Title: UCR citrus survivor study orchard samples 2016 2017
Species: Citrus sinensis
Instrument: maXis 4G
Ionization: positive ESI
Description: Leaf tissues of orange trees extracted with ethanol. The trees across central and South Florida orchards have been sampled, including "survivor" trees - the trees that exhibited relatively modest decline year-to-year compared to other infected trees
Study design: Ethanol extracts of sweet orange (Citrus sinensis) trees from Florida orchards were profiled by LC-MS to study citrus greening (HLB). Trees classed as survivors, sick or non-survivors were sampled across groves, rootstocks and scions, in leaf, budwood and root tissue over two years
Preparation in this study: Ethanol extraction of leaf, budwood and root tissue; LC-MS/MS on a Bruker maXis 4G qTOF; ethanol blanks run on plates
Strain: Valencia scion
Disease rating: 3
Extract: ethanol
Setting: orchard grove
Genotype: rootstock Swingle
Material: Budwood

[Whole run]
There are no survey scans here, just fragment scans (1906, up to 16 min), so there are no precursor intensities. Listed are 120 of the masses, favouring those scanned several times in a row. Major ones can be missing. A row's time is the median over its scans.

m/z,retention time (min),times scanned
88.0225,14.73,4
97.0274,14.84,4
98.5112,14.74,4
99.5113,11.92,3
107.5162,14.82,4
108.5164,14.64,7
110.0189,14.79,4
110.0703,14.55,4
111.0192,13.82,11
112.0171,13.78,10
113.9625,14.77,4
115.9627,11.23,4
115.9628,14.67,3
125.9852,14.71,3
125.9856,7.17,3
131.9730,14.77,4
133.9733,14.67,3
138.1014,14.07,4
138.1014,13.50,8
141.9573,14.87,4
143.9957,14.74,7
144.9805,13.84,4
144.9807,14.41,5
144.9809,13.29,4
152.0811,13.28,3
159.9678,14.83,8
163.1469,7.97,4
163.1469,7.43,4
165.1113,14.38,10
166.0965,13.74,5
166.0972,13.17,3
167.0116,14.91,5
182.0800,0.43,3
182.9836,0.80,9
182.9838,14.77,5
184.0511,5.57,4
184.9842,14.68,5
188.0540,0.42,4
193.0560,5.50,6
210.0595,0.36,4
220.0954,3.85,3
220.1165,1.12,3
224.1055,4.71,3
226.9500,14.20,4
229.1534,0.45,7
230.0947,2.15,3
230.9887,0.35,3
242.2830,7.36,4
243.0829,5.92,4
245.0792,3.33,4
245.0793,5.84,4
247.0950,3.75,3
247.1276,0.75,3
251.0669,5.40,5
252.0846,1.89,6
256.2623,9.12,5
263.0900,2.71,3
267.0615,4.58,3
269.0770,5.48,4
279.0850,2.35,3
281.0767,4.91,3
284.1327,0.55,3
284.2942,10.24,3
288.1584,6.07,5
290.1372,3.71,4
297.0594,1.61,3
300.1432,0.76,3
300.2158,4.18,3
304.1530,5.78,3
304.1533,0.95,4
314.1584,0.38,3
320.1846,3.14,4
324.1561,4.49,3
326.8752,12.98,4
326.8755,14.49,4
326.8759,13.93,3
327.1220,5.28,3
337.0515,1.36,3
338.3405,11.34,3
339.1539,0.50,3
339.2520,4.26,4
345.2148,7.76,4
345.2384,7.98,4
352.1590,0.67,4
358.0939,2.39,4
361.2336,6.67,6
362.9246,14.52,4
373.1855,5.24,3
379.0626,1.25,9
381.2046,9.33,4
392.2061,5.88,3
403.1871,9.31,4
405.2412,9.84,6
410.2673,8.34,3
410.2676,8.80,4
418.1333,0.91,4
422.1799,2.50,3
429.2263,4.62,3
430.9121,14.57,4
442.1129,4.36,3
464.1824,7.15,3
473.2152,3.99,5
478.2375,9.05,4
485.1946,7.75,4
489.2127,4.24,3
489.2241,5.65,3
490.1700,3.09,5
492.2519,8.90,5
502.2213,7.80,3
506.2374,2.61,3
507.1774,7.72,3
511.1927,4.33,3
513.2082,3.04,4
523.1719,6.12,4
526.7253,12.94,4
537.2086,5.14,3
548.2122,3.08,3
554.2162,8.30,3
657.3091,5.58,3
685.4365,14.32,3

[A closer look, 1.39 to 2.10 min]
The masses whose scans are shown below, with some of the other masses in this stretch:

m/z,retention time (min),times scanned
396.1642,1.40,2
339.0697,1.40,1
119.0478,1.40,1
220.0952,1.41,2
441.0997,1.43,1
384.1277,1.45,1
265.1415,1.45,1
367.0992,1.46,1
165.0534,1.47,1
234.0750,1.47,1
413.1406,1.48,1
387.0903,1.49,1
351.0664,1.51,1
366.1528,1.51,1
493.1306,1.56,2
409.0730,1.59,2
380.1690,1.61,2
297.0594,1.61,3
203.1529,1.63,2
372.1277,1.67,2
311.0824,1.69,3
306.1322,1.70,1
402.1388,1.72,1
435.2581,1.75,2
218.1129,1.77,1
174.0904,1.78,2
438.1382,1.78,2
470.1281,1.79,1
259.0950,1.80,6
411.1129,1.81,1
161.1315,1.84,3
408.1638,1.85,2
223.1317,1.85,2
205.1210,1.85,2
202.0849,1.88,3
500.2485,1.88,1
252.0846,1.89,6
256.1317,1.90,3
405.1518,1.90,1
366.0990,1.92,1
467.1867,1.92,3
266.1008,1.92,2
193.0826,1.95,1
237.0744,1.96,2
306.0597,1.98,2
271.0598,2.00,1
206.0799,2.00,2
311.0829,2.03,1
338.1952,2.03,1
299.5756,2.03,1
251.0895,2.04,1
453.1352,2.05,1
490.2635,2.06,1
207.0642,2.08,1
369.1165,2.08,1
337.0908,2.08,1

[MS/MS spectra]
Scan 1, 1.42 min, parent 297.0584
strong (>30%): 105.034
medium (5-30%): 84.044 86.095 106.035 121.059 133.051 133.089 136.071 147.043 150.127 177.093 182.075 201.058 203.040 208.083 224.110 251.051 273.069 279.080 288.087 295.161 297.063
Mass differences fit CH2O2 to 251.051. Fragments with one fitting formula: 86.095 C5H12N+, 84.044 C4H6NO+. Possible markers: 86.095 (leucine or isoleucine immonium).

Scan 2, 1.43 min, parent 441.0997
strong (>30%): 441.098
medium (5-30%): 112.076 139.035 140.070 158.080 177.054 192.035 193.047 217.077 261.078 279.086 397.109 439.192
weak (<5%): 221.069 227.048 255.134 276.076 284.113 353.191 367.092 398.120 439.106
Tentative composition C17H22NaO12+. A better scan would help confirm this.

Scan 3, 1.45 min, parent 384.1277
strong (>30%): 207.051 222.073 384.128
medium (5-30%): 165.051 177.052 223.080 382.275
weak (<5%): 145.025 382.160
Likely formula C17H21NO9 ([M+H]+, ion C17H22NO9+). Confidence 0.81.
Fragment ions:
- 177.052 C10H9O3+
- 222.073 C11H12NO4+
- 223.080 C8H15O7+
- 384.128 C17H22NO9+ (precursor)

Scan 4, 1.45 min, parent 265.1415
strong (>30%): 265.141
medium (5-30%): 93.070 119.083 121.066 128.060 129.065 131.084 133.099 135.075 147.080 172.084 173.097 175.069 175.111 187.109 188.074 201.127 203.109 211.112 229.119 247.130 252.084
Tentative composition C15H21O4+.

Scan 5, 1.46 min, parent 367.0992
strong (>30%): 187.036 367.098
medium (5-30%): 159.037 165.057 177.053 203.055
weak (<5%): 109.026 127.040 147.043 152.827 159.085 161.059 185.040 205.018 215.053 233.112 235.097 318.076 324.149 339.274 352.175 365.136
Tentative composition C15H20NaO9+. Confidence 0.58.
Fragment ions:
- 147.043 C9H7O2+
- 161.059 C10H9O2+
- 177.053 C10H9O3+
- 185.040 C6H10NaO5+
- 187.036 C9H8NaO3+
- 203.055 C8H11O6+
- 215.053 C9H11O6+
- 233.112 C12H18NaO3+
- 367.098 C15H20NaO9+ (precursor)

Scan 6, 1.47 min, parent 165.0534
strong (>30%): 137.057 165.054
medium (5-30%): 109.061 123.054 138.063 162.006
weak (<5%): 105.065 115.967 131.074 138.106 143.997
Composition C9H9O3+; not identified further. A better scan would help confirm this.

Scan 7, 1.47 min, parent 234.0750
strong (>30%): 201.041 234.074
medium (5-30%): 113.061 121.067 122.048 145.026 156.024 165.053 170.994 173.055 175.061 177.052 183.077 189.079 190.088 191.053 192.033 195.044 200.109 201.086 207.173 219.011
Composition C12H12NO4+; not identified further. A better scan would help confirm this.

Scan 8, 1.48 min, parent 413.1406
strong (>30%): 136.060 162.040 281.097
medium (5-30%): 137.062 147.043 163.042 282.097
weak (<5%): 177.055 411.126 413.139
[M+H]+ of C15H20N6O8, probably N6-Threonylcarbamoyladenosine, CC(O)C(NC(=O)Nc1ncnc2c1ncn2C1OC(CO)C(O)C1O)C(=O)O. Confidence 0.73. Likely class: Purine nucleosides.
Fragment ions:
- 147.043 C9H7O2+
- 281.097 C10H13N6O4+ from *n1cnc2c(NC(=O)NC(C(=O)O)C(C)O)ncnc21
- 413.139 C15H21N6O8+ (precursor)
Candidates for C15H20N6O8 [M+H]+, with the chance of each:
- N6-Threonylcarbamoyladenosine, CC(O)C(NC(=O)Nc1ncnc2c1ncn2C1OC(CO)C(O)C1O)C(=O)O, p=73%
- none of these, p=27%

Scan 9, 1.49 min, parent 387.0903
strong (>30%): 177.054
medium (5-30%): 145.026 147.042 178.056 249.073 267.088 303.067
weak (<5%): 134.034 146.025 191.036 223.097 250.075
Likely formula C16H18O11 ([M+H]+, ion C16H19O11+). A better scan would help confirm this. Confidence 0.92.
Fragment ions:
- 145.026 C9H5O2+
- 147.042 C9H7O2+
- 177.054 C10H9O3+
- 249.073 C13H13O5+
- 303.067 C12H15O9+
Candidates for C16H18O11 [M+H]+, with the chance of each:
- O-Feruloylgalactaric acid, COc1cc(C=CC(=O)OC(C(=O)O)C(O)C(O)C(O)C(=O)O)ccc1O, p=26%
- none of these, p=74%

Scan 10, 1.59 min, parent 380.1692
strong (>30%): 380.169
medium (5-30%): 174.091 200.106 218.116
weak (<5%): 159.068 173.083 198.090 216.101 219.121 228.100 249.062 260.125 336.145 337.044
Likely formula C19H25NO7 ([M+H]+, ion C19H26NO7+). Confidence 0.95.
Fragment ions:
- 174.091 C11H12NO+
- 198.090 C13H12NO+
- 200.106 C13H14NO+
- 216.101 C13H14NO2+
- 218.116 C13H16NO2+
- 228.100 C14H14NO2+
- 260.125 C15H18NO3+
- 336.145 C17H22NO6+
- 380.169 C19H26NO7+ (precursor)

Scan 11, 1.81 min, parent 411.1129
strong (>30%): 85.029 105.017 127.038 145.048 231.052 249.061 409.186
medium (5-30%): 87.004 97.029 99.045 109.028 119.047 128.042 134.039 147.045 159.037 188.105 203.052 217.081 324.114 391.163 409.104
Likely formula C15H22O13 ([M+H]+, ion C15H23O13+).

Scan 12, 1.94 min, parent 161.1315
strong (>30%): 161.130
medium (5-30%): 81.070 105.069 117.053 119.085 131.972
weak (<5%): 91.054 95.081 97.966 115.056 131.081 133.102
Composition C12H17+; not identified further. Confidence 1.00.
Fragment ions:
- 81.070 C6H9+
- 91.054 C7H7+
- 105.069 C8H9+
- 119.085 C9H11+
- 161.130 C12H17+ (precursor)
Candidates for C12H18O [M+H-H2O]+, with the chance of each:
- 1-ethenyl-2-methyl-5-prop-1-en-2-ylcyclohex-2-en-1-ol, C=CC1(O)CC(C(=C)C)CC=C1C, p=7%
- CC1(C)C2CC=C(C3(O)CC3)C1C2, p=7%
- 3-(6,6-dimethyl-2-bicyclo[3.1.1]hept-2-enyl)prop-2-en-1-ol, CC1(C)C2CC=C(C=CCO)C1C2, p=4%
- 4,7-dimethyl-2,3,4,4a,5,6-hexahydronaphthalen-2-ol, CC1=CC2=CC(O)CC(C)C2CC1, p=3%
- none of these, p=79%

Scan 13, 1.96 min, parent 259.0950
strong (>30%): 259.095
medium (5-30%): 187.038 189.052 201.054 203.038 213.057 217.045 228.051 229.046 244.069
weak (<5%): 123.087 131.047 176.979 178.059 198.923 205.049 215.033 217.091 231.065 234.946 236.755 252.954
Tentative composition C15H15O4+.

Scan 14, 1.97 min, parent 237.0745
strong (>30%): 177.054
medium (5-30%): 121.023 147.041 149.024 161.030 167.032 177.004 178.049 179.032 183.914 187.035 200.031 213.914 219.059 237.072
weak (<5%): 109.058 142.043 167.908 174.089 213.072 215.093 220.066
Tentative composition C12H13O5+. Confidence 0.87.
Fragment ions:
- 167.032 C8H7O4+
- 177.054 C10H9O3+
- 179.032 C9H7O4+
- 237.072 C12H13O5+ (precursor)

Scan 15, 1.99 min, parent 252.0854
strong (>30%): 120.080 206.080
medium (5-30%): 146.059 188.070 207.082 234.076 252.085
[M+H]+ of C12H13NO5, probably n-carboxyacetyl-d-phenylalanine, O=C(O)CC(=O)NC(Cc1ccccc1)C(=O)O. Confidence 0.74. Likely class: Carboxylic acids and derivatives.
Fragment ions:
- 120.080 C8H10N+ phenylalanine immonium
- 146.059 C9H8NO+
- 188.070 C11H10NO2+
- 206.080 C11H12NO3+
- 234.076 C12H12NO4+
- 252.085 C12H14NO5+ (precursor)
Candidates for C12H13NO5 [M+H]+, with the chance of each:
- n-carboxyacetyl-d-phenylalanine, O=C(O)CC(=O)NC(Cc1ccccc1)C(=O)O, p=74%
- none of these, p=26%

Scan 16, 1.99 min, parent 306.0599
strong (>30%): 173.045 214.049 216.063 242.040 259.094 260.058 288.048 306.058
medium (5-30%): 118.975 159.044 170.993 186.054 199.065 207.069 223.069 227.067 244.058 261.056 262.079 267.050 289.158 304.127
Tentative composition C14H12NO7+.

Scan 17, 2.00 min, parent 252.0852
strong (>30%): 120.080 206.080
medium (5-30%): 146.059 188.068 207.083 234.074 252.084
[M+H]+ of C12H13NO5, probably n-carboxyacetyl-d-phenylalanine, O=C(O)CC(=O)NC(Cc1ccccc1)C(=O)O. Confidence 0.74. Likely class: Carboxylic acids and derivatives.
Fragment ions:
- 120.080 C8H10N+ phenylalanine immonium
- 146.059 C9H8NO+
- 188.068 C11H10NO2+
- 206.080 C11H12NO3+
- 234.074 C12H12NO4+
- 252.084 C12H14NO5+ (precursor)
Candidates for C12H13NO5 [M+H]+, with the chance of each:
- n-carboxyacetyl-d-phenylalanine, O=C(O)CC(=O)NC(Cc1ccccc1)C(=O)O, p=74%
- none of these, p=26%

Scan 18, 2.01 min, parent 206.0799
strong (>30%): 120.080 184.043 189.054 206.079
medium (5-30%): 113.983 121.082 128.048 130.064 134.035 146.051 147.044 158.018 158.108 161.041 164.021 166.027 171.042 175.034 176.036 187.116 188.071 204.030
Composition C11H12NO3+; not identified further. A better scan would help confirm this.

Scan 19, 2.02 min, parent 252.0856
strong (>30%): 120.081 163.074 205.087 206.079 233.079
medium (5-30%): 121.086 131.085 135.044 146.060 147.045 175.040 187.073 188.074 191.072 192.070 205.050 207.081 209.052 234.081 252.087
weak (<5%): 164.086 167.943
Tentative composition C12H14NO5+. Confidence 0.84.
Fragment ions:
- 120.081 C8H10N+
- 131.085 C10H11+
- 135.044 C8H7O2+
- 146.060 C9H8NO+
- 163.074 C10H11O2+
- 205.050 C11H9O4+
- 206.079 C11H12NO3+
- 252.087 C12H14NO5+ (precursor)

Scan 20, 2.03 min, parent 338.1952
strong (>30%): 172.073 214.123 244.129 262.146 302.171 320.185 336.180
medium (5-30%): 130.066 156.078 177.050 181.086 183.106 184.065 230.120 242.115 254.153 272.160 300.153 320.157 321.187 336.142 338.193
Tentative composition C18H28NO5+. Confidence 0.60.
Fragment ions:
- 242.115 C15H16NO2+
- 254.153 C17H20NO+
- 302.171 C18H24NO3+
- 320.185 C18H26NO4+
- 338.193 C18H28NO5+ (precursor)

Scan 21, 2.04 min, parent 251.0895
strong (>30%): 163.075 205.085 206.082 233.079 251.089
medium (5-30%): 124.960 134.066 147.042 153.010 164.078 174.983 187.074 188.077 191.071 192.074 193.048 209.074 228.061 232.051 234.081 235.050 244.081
Tentative composition C13H15O5+. The call may need more than this one scan. Confidence 0.56.
Fragment ions:
- 147.042 C9H7O2+
- 163.075 C10H11O2+
- 187.074 C12H11O2+
- 193.048 C10H9O4+
- 205.085 C12H13O3+
- 233.079 C13H13O4+
- 251.089 C13H15O5+ (precursor)

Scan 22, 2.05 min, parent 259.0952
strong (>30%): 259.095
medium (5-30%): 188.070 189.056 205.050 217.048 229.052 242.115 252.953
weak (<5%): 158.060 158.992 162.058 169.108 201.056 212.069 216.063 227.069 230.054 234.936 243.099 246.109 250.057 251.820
Composition C15H15O4+; not identified further. A better scan would help confirm this.

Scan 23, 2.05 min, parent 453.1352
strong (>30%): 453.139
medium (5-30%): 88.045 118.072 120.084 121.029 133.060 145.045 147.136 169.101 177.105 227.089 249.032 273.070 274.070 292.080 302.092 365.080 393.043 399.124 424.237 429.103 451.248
Mass differences fit C6H12O6 to 273.070. Fragments with one fitting formula: 147.136 C8H19O2+.

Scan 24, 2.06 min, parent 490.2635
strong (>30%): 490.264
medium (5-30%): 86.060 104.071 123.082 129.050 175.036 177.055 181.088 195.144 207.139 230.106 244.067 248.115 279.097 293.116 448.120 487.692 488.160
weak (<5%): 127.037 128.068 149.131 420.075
Fragments with one fitting formula: 149.131 C11H17+, 104.071 C4H10NO2+, 86.060 C4H8NO+.

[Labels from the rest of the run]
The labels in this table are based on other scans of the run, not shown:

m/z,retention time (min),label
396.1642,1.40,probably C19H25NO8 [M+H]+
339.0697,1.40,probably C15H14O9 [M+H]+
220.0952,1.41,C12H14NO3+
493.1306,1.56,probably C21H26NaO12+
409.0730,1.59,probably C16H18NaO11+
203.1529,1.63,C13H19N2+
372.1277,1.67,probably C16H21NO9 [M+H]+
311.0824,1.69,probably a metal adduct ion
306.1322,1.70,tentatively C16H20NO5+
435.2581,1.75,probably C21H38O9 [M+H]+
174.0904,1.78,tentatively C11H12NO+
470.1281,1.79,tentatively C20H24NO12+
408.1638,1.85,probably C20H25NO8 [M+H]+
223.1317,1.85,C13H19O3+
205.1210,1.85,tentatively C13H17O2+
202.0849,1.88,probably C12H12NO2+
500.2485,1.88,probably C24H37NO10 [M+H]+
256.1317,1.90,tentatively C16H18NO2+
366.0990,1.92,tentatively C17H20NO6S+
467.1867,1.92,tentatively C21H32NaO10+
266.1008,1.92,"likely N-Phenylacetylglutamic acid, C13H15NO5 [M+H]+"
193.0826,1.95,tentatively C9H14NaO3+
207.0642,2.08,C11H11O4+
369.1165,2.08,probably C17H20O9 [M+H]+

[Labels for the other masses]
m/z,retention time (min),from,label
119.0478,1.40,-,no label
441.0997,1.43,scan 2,tentatively C17H22NaO12+
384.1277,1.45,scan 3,probably C17H21NO9 [M+H]+
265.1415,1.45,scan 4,tentatively C15H21O4+
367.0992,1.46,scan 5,tentatively C15H20NaO9+
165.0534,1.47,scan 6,probably C9H9O3+
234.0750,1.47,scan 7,probably C12H12NO4+
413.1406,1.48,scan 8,"likely N6-Threonylcarbamoyladenosine, C15H20N6O8 [M+H]+"
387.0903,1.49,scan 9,probably C16H18O11 [M+H]+
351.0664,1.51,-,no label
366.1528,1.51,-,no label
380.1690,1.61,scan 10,probably C19H25NO7 [M+H]+
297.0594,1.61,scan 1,no label
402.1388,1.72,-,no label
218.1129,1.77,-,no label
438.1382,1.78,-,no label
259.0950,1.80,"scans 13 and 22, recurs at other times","tentatively C15H15O4+ (perhaps background, or a peak's tail)"
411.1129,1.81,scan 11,probably C15H22O13 [M+H]+
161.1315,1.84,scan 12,C12H17+
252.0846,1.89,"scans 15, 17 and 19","likely n-carboxyacetyl-d-phenylalanine, C12H13NO5 [M+H]+"
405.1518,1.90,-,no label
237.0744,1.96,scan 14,tentatively C12H13O5+
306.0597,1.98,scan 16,tentatively C14H12NO7+
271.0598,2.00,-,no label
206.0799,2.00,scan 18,probably C11H12NO3+
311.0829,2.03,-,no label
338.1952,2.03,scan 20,tentatively C18H28NO5+
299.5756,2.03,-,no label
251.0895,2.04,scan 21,tentatively C13H15O5+
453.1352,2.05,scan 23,no label
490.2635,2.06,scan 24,no label
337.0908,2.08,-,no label